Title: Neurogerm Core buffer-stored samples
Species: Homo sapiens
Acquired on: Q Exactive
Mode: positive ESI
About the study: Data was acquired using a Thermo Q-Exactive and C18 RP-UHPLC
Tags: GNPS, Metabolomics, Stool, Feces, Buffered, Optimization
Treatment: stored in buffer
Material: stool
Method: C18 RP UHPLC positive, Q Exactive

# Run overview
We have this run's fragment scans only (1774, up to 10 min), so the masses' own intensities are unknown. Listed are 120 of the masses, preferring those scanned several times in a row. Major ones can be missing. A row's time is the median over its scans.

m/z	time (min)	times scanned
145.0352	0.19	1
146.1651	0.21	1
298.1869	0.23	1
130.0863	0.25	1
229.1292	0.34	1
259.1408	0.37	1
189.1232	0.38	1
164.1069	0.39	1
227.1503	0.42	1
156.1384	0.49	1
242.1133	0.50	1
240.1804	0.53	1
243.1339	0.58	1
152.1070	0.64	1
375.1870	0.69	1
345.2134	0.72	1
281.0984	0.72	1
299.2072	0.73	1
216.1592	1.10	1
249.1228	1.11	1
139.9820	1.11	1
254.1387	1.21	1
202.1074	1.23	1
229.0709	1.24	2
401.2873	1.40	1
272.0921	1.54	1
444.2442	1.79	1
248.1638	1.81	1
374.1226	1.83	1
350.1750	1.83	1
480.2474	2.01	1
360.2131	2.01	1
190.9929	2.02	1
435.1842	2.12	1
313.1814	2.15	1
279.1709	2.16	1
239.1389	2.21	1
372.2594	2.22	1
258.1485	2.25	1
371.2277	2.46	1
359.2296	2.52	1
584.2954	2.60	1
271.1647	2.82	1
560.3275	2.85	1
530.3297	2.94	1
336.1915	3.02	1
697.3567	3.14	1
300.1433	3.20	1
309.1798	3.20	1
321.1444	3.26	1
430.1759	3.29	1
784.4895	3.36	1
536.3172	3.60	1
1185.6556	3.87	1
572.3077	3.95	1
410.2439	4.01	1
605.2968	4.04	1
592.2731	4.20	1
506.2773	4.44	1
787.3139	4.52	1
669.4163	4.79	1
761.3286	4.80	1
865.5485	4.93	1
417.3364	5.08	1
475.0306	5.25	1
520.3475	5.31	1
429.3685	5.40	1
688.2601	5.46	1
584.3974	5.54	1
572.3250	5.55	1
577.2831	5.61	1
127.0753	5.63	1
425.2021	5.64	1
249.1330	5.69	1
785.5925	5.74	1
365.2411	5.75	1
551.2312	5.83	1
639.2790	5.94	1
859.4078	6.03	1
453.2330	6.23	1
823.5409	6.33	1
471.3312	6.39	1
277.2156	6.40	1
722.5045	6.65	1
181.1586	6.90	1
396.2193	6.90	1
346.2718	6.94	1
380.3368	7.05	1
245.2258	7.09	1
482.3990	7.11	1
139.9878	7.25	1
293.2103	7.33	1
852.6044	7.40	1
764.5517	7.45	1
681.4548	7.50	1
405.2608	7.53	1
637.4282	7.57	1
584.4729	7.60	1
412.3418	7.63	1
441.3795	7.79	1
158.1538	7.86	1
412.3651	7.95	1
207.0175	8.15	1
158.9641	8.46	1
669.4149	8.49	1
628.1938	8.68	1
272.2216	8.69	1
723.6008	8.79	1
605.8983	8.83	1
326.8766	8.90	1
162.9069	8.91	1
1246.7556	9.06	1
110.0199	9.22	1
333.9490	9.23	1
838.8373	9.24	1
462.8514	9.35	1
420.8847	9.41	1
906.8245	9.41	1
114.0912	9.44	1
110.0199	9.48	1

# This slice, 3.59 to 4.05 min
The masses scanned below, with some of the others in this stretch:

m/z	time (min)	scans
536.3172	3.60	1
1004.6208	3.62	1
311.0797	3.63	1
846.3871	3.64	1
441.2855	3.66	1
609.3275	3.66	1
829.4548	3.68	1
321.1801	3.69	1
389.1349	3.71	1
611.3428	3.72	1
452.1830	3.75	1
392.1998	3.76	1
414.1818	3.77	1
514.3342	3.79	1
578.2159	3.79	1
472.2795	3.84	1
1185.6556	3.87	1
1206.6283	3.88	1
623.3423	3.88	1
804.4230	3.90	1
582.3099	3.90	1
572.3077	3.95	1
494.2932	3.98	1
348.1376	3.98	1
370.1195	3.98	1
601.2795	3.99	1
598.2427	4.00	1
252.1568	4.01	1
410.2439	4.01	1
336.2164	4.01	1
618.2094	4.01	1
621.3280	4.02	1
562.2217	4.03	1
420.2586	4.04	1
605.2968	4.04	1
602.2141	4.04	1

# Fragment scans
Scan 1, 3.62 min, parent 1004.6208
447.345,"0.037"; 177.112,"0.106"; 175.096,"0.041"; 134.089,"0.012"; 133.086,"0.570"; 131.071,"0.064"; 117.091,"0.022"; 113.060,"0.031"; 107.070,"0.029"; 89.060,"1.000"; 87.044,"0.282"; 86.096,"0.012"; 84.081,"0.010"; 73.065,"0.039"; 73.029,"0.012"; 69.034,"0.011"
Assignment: [M+NH4]+ of C44H90O23, probably OCCOCCOCCOCCOCCOCCOCCOCCOCCOCCOCCOCCOCCOCCOCCOCCOCCOCCOCCOCCOCCOCCO. Estimated probability 0.75. Class: Organooxygen compounds.
Peaks: 87.044 = C4H7O2+; 89.060 = C4H9O2+; 131.071 = C6H11O3+; 133.086 = C6H13O3+; 175.096 = C8H15O4+; 177.112 = C8H17O4+
Structure candidates for C44H90O23 [M+NH4]+, most likely first: OCCOCCOCCOCCOCCOCCOCCOCCOCCOCCOCCOCCOCCOCCOCCOCCOCCOCCOCCOCCOCCOCCO (75%); other (25%)

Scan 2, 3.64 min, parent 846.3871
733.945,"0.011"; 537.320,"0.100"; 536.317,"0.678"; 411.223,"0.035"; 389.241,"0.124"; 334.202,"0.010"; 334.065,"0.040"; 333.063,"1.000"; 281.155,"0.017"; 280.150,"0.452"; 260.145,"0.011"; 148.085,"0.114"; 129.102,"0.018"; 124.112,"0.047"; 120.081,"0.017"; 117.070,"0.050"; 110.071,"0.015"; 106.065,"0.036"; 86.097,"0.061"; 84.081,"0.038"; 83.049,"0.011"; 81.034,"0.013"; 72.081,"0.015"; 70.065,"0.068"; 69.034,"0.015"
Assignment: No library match. No formula scored well. Low-mass fragments fit 86.097 C5H12N+, 70.065 C4H8N+.

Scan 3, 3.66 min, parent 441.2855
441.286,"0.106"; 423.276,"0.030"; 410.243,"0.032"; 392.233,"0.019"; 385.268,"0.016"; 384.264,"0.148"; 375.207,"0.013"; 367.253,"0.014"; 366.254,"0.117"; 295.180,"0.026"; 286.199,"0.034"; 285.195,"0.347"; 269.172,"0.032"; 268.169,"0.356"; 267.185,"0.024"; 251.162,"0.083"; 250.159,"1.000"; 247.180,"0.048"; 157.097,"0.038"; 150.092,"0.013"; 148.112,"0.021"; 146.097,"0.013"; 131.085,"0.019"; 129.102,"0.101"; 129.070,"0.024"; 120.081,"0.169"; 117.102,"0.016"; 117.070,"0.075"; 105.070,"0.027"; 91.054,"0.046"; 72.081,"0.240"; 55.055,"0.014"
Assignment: Ion C25H37N4O3+, likely [M+H]+ of C25H36N4O3; structure open. Estimated probability 0.89.
Peaks: 72.081 = C4H10N+; 91.054 = C7H7+; 117.070 = C9H9+; 120.081 = C8H10N+; 129.102 = C6H13N2O+; 247.180 = C15H23N2O+; 250.159 = C18H20N+; 268.169 = C18H22NO+; 285.195 = C18H25N2O+; 366.254 = C23H32N3O+ (C2H5NO2 lost); 384.264 = C23H34N3O2+ (C2H3NO lost); 441.286 = C25H37N4O3+ precursor
Structure candidates for C25H36N4O3 [M+H]+, most likely first: CNC(=O)NC(C(=O)NC(Cc1ccccc1)CC(O)C(N)Cc1ccccc1)C(C)C (in silico) (17%); other (83%)

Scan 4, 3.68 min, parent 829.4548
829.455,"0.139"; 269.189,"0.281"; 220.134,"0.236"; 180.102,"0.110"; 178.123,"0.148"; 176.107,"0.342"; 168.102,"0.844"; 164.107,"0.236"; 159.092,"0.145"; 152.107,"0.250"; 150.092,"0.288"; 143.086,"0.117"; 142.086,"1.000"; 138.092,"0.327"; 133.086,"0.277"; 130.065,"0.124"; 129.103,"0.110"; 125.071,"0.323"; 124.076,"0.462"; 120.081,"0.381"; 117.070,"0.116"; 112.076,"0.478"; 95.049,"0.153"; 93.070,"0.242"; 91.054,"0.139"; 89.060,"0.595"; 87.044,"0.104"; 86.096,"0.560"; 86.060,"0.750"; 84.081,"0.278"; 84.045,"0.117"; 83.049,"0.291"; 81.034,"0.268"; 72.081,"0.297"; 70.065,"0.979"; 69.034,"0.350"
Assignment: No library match. No formula scored well. Low-mass fragments fit 164.107 C10H14NO+, 159.092 C10H11N2+, 152.107 C9H14NO+, 150.092 C9H12NO+, 143.086 C11H11+, 142.086 C7H12NO2+, 138.092 C8H12NO+, 133.086 C6H13O3+, 130.065 C9H8N+, 129.103 C6H13N2O+, 125.071 C6H9N2O+, 124.076 C7H10NO+, 120.081 C8H10N+, 117.070 C9H9+, 112.076 C6H10NO+, 95.049 C6H7O+, 93.070 C7H9+, 91.054 C7H7+, 89.060 C4H9O2+, 87.044 C4H7O2+, 86.096 C5H12N+, 86.060 C4H8NO+, 84.081 C5H10N+, 84.045 C4H6NO+, 83.049 C5H7O+, 81.034 C5H5O+, 72.081 C4H10N+, 70.065 C4H8N+, 69.034 C4H5O+.

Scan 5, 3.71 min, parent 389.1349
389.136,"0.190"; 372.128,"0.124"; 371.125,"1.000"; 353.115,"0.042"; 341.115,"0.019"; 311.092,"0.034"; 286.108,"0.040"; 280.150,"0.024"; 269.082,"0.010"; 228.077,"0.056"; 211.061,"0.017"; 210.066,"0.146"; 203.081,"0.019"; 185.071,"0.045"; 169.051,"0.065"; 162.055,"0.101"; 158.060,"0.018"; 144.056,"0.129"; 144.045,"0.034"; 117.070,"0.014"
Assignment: Ion C20H17N6O3+, likely [M+H]+ of C20H16N6O3; structure open. Estimated probability 0.86.
Peaks: 144.056 = C8H6N3+; 162.055 = C9H8NO2+; 169.051 = C9H5N4+; 185.071 = C11H9N2O+; 210.066 = C12H8N3O+; 228.077 = C12H10N3O2+; 286.108 = C17H12N5+; 353.115 = C20H13N6O+ (2 H2O lost); 371.125 = C20H15N6O2+ (H2O lost); 389.136 = C20H17N6O3+ precursor

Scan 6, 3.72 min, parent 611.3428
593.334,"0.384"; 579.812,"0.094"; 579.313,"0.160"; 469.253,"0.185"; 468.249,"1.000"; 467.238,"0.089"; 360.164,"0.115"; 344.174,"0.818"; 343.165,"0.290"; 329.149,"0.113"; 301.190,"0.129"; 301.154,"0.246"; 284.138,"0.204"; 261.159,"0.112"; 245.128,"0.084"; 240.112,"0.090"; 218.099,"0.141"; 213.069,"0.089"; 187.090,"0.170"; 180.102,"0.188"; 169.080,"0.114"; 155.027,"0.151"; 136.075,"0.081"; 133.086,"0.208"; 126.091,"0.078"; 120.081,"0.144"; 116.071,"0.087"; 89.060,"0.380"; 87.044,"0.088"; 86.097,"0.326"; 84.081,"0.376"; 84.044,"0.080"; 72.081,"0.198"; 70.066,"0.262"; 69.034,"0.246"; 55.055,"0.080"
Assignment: Ion C33H47N4O7+, likely [M+H]+ of C33H46N4O7; structure open. This scan alone may not settle the call. Estimated probability 0.90.
Peaks: 55.055 = C4H7+; 69.034 = C4H5O+; 70.066 = C4H8N+; 72.081 = C4H10N+; 84.044 = C4H6NO+; 84.081 = C5H10N+; 86.097 = C5H12N+; 87.044 = C4H7O2+; 116.071 = C5H10NO2+; 120.081 = C8H10N+; 126.091 = C7H12NO+; 136.075 = C8H10NO+; 180.102 = C10H14NO2+; 213.069 = C17H9+; 245.128 = C14H17N2O2+; 261.159 = C15H21N2O2+; 284.138 = C16H18N3O2+; 301.154 = C17H21N2O3+; 301.190 = C18H25N2O2+; 329.149 = C18H21N2O4+; 343.165 = C19H23N2O4+; 344.174 = C19H24N2O4+•; 360.164 = C14H24N4O7+•; 468.249 = C26H34N3O5+; 593.334 = C33H45N4O6+ (H2O lost)

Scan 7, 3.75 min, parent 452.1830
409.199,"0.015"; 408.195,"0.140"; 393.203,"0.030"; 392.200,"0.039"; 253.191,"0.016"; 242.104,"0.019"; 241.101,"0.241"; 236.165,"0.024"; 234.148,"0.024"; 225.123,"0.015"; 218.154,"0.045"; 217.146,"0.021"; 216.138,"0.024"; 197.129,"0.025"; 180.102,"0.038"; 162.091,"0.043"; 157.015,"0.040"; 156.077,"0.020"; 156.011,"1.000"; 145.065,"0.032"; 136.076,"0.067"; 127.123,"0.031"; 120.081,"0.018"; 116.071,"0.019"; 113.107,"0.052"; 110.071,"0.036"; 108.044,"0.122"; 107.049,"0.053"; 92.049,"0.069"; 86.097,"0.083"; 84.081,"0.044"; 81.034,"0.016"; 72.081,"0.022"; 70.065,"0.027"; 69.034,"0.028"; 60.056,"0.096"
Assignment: Ion C21H30N3O6S+, likely [M+H]+ of C21H29N3O6S; structure open. Estimated probability 0.84.
Peaks: 84.081 = C5H10N+; 86.097 = C5H12N+; 92.049 = C6H6N+; 107.049 = C7H7O+; 108.044 = C6H6NO+; 113.107 = C6H13N2+; 136.076 = C8H10NO+; 156.011 = C6H6NO2S+; 162.091 = C10H12NO+; 218.154 = C14H20NO+; 408.195 = C20H30N3O4S+ (CO2 lost)
Structure candidates for C21H29N3O6S [M+H]+, most likely first: CC(C)CN(CC(O)C(Cc1ccc(O)cc1)NC(=O)O)S(=O)(=O)c1ccc(N)cc1 (in silico) (14%); other (86%)

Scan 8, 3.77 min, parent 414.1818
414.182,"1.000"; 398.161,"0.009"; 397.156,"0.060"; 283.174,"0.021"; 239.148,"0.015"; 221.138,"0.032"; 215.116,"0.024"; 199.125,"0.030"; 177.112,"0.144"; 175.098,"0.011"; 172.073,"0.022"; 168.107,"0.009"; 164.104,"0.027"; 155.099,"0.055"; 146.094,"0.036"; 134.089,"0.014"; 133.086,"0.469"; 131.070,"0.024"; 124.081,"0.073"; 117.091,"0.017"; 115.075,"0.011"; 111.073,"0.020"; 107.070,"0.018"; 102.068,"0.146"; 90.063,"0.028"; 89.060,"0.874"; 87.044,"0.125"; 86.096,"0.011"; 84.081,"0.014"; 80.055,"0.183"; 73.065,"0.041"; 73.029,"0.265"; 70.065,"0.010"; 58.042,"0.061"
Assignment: [M+Na]+ of C20H29N3O3S; best candidate, uncertain: CC(C)CN(CC(O)C(N)Cc1ccccc1)S(=O)(=O)c1ccc(N)cc1. Another ion of the same compound would help confirm this. Estimated probability 0.67.
Peaks: 73.029 = C3H5O2+; 73.065 = C4H9O+; 87.044 = C4H7O2+; 146.094 = C8H13NNa+; 397.156 = C20H26N2NaO3S+ (NH3 lost); 414.182 = C20H29N3NaO3S+ precursor

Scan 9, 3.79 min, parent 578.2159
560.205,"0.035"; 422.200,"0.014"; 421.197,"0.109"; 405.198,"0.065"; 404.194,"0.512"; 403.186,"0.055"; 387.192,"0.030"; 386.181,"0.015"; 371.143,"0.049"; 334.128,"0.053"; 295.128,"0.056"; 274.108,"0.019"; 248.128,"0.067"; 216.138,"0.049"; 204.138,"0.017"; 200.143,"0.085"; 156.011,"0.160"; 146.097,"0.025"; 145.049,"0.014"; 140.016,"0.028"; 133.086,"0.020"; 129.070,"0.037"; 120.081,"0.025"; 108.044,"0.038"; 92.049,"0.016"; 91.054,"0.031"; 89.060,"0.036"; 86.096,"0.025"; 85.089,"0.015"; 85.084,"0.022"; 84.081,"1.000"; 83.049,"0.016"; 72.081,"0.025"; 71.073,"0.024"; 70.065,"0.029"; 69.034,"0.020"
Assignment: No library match. Tentative formulas, best first: C27H36N3O9S+ 0.35. Low-mass fragments fit 84.081 C5H10N+.

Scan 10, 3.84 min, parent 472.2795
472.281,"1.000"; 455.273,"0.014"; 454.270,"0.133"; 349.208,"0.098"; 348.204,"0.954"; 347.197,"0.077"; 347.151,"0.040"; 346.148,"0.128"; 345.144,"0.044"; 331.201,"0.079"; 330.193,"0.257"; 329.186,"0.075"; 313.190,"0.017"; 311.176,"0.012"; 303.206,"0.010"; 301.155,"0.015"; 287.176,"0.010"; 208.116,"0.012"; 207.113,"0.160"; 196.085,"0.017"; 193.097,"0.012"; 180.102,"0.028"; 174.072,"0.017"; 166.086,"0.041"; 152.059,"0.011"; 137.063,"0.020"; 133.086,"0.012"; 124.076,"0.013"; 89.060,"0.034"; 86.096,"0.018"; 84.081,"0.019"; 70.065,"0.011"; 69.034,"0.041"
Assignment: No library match. Tentative formulas, best first: C26H38N3O5+ 0.60. The first would be C26H37N3O5 as [M+H]+. Under C26H38N3O5+: assigned ions: 454.270 C26H36N3O4+, 347.197 C19H27N2O4+, 345.144 C18H21N2O5+, 331.201 C19H27N2O3+, 329.186 C19H25N2O3+, 207.113 C11H15N2O2+, 166.086 C9H12NO2+, 69.034 C4H5O+. Mass differences fit H2O to 454.270.

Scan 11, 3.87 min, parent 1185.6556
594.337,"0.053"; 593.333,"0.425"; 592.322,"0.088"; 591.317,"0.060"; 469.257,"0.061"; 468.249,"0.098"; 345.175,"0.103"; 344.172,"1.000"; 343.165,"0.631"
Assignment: Ion C66H89N8O12+, likely [2M+H]+ of C33H44N4O6; structure open. Estimated probability 0.82. Class: Tetrapyrroles and derivatives. Another ion of the same compound would help confirm this.
Peaks: 344.172 = C17H22N5O3+

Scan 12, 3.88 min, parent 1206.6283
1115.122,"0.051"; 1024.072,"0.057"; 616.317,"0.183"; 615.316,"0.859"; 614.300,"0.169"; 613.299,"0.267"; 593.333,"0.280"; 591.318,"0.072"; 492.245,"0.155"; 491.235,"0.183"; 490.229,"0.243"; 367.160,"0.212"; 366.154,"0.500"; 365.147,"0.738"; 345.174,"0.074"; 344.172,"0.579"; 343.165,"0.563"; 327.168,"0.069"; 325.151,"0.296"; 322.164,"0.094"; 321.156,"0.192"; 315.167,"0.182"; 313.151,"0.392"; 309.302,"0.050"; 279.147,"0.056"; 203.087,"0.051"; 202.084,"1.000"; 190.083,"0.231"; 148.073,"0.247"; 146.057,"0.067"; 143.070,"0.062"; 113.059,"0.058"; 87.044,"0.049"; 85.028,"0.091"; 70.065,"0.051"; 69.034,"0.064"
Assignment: Best ion formula, uncertain: C58H96NO25+. Estimated probability 0.58.
Peaks: 69.034 = C4H5O+; 85.028 = C4H5O2+; 87.044 = C4H7O2+; 113.059 = C6H9O2+; 143.070 = C7H11O3+; 313.151 = C15H23NO6+•; 315.167 = C15H25NO6+•; 321.156 = C14H25O8+; 322.164 = C17H24NO5+; 325.151 = C16H23NO6+•; 344.172 = C16H26NO7+; 365.147 = C18H23NO7+•; 366.154 = C18H24NO7+; 490.229 = C22H36NO11+; 492.245 = C22H38NO11+

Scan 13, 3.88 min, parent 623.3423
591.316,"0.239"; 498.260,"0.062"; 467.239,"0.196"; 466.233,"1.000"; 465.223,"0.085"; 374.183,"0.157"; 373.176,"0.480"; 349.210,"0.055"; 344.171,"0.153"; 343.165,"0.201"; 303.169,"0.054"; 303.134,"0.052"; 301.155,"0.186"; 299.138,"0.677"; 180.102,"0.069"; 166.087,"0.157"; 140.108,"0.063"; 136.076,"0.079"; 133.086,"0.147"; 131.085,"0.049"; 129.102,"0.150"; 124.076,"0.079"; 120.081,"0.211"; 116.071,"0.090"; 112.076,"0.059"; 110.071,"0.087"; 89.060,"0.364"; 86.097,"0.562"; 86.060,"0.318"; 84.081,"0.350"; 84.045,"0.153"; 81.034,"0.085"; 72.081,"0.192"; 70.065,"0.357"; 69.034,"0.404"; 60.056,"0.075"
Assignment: Ion C34H47N4O7+, likely [M+H]+ of C34H46N4O7; structure open. Estimated probability 0.79.
Peaks: 69.034 = C4H5O+; 70.065 = C4H8N+; 72.081 = C4H10N+; 81.034 = C5H5O+; 84.045 = C4H6NO+; 84.081 = C5H10N+; 86.060 = C4H8NO+; 86.097 = C5H12N+; 110.071 = C5H8N3+; 112.076 = C6H10NO+; 116.071 = C5H10NO2+; 120.081 = C8H10N+; 124.076 = C7H10NO+; 129.102 = C6H13N2O+; 131.085 = C10H11+; 136.076 = C8H10NO+; 140.108 = C8H14NO+; 166.087 = C9H12NO2+; 180.102 = C10H14NO2+; 299.138 = C17H19N2O3+; 301.155 = C17H21N2O3+; 303.134 = C16H19N2O4+; 303.169 = C17H23N2O3+; 343.165 = C19H23N2O4+; 344.171 = C16H26NO7+; 373.176 = C20H25N2O5+; 374.183 = C20H26N2O5+•; 466.233 = C26H32N3O5+; 498.260 = C27H36N3O6+; 591.316 = C33H43N4O6+ (CH4O lost)

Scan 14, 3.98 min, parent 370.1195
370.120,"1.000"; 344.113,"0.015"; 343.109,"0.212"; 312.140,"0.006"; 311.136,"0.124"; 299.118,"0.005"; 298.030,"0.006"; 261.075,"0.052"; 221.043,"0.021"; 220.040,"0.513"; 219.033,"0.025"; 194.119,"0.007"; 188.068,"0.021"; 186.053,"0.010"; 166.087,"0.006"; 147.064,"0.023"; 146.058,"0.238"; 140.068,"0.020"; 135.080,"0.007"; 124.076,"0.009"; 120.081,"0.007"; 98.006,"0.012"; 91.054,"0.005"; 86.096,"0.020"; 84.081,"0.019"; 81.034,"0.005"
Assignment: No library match. Tentative formulas, best first: C17H21N3NaO3S+ 0.11. Mass differences fit HCN to 343.109.

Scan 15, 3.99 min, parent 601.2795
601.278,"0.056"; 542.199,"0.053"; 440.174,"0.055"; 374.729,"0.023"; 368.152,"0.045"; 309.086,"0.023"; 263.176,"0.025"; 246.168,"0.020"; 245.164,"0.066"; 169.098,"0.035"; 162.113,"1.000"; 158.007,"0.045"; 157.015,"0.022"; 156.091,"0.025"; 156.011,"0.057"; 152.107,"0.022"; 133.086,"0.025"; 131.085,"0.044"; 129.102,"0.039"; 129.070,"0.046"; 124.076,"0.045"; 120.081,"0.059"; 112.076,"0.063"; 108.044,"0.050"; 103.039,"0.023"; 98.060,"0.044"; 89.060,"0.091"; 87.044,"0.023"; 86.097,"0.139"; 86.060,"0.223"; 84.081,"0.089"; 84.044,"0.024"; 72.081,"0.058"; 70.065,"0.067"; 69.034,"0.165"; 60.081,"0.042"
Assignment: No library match. Tentative formulas, best first: C28H45N2O10S+ 0.10. Low-mass fragments fit 162.113 C7H16NO3+, 120.081 C8H10N+, 112.076 C6H10NO+, 108.044 C6H6NO+, 89.060 C4H9O2+, 86.097 C5H12N+, 86.060 C4H8NO+, 84.081 C5H10N+, 72.081 C4H10N+, 70.065 C4H8N+, 69.034 C4H5O+.

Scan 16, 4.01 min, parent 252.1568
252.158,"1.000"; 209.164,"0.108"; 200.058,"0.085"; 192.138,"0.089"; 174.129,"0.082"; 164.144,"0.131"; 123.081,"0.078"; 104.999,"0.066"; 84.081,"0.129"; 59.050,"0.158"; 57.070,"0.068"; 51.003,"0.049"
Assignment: Ion C12H23NNaO3+, likely [M+Na]+ of C12H23NO3; structure open. Estimated probability 0.91. Class: Fatty Acyls. Another ion of the same compound would help confirm this.
Peaks: 57.070 = C4H9+; 59.050 = C3H7O+; 84.081 = C5H10N+; 123.081 = C8H11O+; 164.144 = C11H18N+; 192.138 = C12H18NO+; 252.158 = C12H23NNaO3+ precursor

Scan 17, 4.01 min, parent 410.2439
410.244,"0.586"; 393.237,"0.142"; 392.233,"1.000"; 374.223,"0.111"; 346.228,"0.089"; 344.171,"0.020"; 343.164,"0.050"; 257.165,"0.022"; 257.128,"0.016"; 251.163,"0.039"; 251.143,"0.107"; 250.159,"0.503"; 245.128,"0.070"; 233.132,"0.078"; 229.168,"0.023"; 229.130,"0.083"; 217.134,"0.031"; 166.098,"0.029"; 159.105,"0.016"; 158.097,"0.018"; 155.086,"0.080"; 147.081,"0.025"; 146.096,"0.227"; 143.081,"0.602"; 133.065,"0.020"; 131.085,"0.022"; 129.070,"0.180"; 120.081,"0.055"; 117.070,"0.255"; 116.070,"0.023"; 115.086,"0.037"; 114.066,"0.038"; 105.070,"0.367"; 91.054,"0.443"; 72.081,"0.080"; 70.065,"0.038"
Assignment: Best ion formula, uncertain: C24H32N3O3+. Estimated probability 0.86.
Peaks: 72.081 = C4H10N+; 91.054 = C7H7+; 105.070 = C8H9+; 117.070 = C9H9+; 120.081 = C8H10N+; 129.070 = C10H9+; 143.081 = C6H11N2O2+; 146.096 = C10H12N+; 155.086 = C12H11+; 233.132 = C18H17+; 245.128 = C14H17N2O2+; 250.159 = C18H20N+; 251.143 = C18H19O+; 346.228 = C23H28N3+ (CH2O2 + H2O lost); 374.223 = C24H28N3O+ (2 H2O lost); 392.233 = C24H30N3O2+ (H2O lost); 410.244 = C24H32N3O3+ precursor

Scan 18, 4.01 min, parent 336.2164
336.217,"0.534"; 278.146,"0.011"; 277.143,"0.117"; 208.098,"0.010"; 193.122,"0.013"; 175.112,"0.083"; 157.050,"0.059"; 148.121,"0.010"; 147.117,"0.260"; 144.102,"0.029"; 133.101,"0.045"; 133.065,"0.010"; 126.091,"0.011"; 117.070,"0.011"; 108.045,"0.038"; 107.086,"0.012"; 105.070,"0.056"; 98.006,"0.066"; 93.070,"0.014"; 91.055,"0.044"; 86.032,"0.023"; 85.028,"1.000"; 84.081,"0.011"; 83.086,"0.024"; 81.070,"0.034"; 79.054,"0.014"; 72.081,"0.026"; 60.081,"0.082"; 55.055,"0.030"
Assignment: The ion is C19H30NO4+. Estimated probability 1.00. Class: Fatty Acyls.
Peaks: 60.081 = C3H10N+; 85.028 = C4H5O2+; 91.055 = C7H7+; 105.070 = C8H9+; 133.101 = C10H13+; 147.117 = C11H15+; 157.050 = C7H9O4+; 175.112 = C12H15O+; 277.143 = C16H21O4+ (C3H9N lost); 336.217 = C19H30NO4+ precursor

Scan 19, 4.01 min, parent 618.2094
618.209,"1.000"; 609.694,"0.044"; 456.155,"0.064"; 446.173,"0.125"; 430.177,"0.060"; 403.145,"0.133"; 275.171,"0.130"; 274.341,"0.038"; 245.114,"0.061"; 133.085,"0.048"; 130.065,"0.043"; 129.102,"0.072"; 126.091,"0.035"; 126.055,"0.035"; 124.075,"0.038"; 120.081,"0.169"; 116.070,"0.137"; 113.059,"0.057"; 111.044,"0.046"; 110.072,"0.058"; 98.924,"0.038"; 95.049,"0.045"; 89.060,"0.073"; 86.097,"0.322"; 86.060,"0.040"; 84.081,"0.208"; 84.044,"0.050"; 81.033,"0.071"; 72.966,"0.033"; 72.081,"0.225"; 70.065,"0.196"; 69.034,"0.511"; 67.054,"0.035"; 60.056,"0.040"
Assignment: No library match. Tentative formulas, best first: C32H32N3O10+ 0.08. Low-mass fragments fit 130.065 C9H8N+, 129.102 C6H13N2O+, 126.055 C6H8NO2+, 120.081 C8H10N+, 116.070 C5H10NO2+, 111.044 C6H7O2+, 95.049 C6H7O+, 89.060 C4H9O2+, 86.097 C5H12N+, 86.060 C4H8NO+, 84.081 C5H10N+, 84.044 C4H6NO+, 81.033 C5H5O+, 72.081 C4H10N+, 70.065 C4H8N+, 69.034 C4H5O+, 67.054 C5H7+.

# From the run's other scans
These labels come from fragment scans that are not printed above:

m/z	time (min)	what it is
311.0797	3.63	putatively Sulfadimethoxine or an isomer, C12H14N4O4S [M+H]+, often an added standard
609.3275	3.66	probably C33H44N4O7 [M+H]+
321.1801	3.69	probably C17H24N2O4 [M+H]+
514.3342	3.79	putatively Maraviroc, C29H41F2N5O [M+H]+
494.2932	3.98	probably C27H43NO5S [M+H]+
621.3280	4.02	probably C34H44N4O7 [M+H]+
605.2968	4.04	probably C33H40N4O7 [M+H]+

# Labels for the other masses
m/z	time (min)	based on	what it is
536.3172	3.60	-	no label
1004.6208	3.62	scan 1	likely OCCOCCOCCOCCOCCOCCOCCOCCOCCOCCOCCOCCOCCOCCOCCOCCOCCOCCOCCOCCOCCOCCO, C44H90O23 [M+NH4]+, usually a lab contaminant
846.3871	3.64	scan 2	no label
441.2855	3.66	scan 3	probably C25H36N4O3 [M+H]+
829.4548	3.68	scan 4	no label
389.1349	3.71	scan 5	probably C20H16N6O3 [M+H]+
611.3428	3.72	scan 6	probably C33H46N4O7 [M+H]+
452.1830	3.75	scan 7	probably C21H29N3O6S [M+H]+
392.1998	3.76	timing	probably [M+H]+ of the molecule that gives 414.1818 (C20H29N3O3S)
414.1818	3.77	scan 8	tentatively CC(C)CN(CC(O)C(N)Cc1ccccc1)S(=O)(=O)c1ccc(N)cc1, C20H29N3O3S [M+Na]+
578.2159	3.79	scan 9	no label
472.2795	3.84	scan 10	no label
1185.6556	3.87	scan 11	probably C33H44N4O6 [2M+H]+
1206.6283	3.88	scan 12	tentatively C58H96NO25+
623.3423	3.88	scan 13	probably C34H46N4O7 [M+H]+
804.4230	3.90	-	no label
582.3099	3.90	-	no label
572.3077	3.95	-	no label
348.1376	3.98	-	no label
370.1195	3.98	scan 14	no label
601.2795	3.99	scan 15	no label
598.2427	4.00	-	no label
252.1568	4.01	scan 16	probably C12H23NO3 [M+Na]+
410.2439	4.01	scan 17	tentatively C24H32N3O3+
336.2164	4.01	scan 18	C19H30NO4+
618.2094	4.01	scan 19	no label
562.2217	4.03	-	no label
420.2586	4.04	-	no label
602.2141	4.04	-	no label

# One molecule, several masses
- At 3.77 min, 2 masses probably come from one molecule, tentatively CC(C)CN(CC(O)C(N)Cc1ccccc1)S(=O)(=O)c1ccc(N)cc1 (C20H29N3O3S): 414.1818 [M+Na]+ and 392.1998 [M+H]+.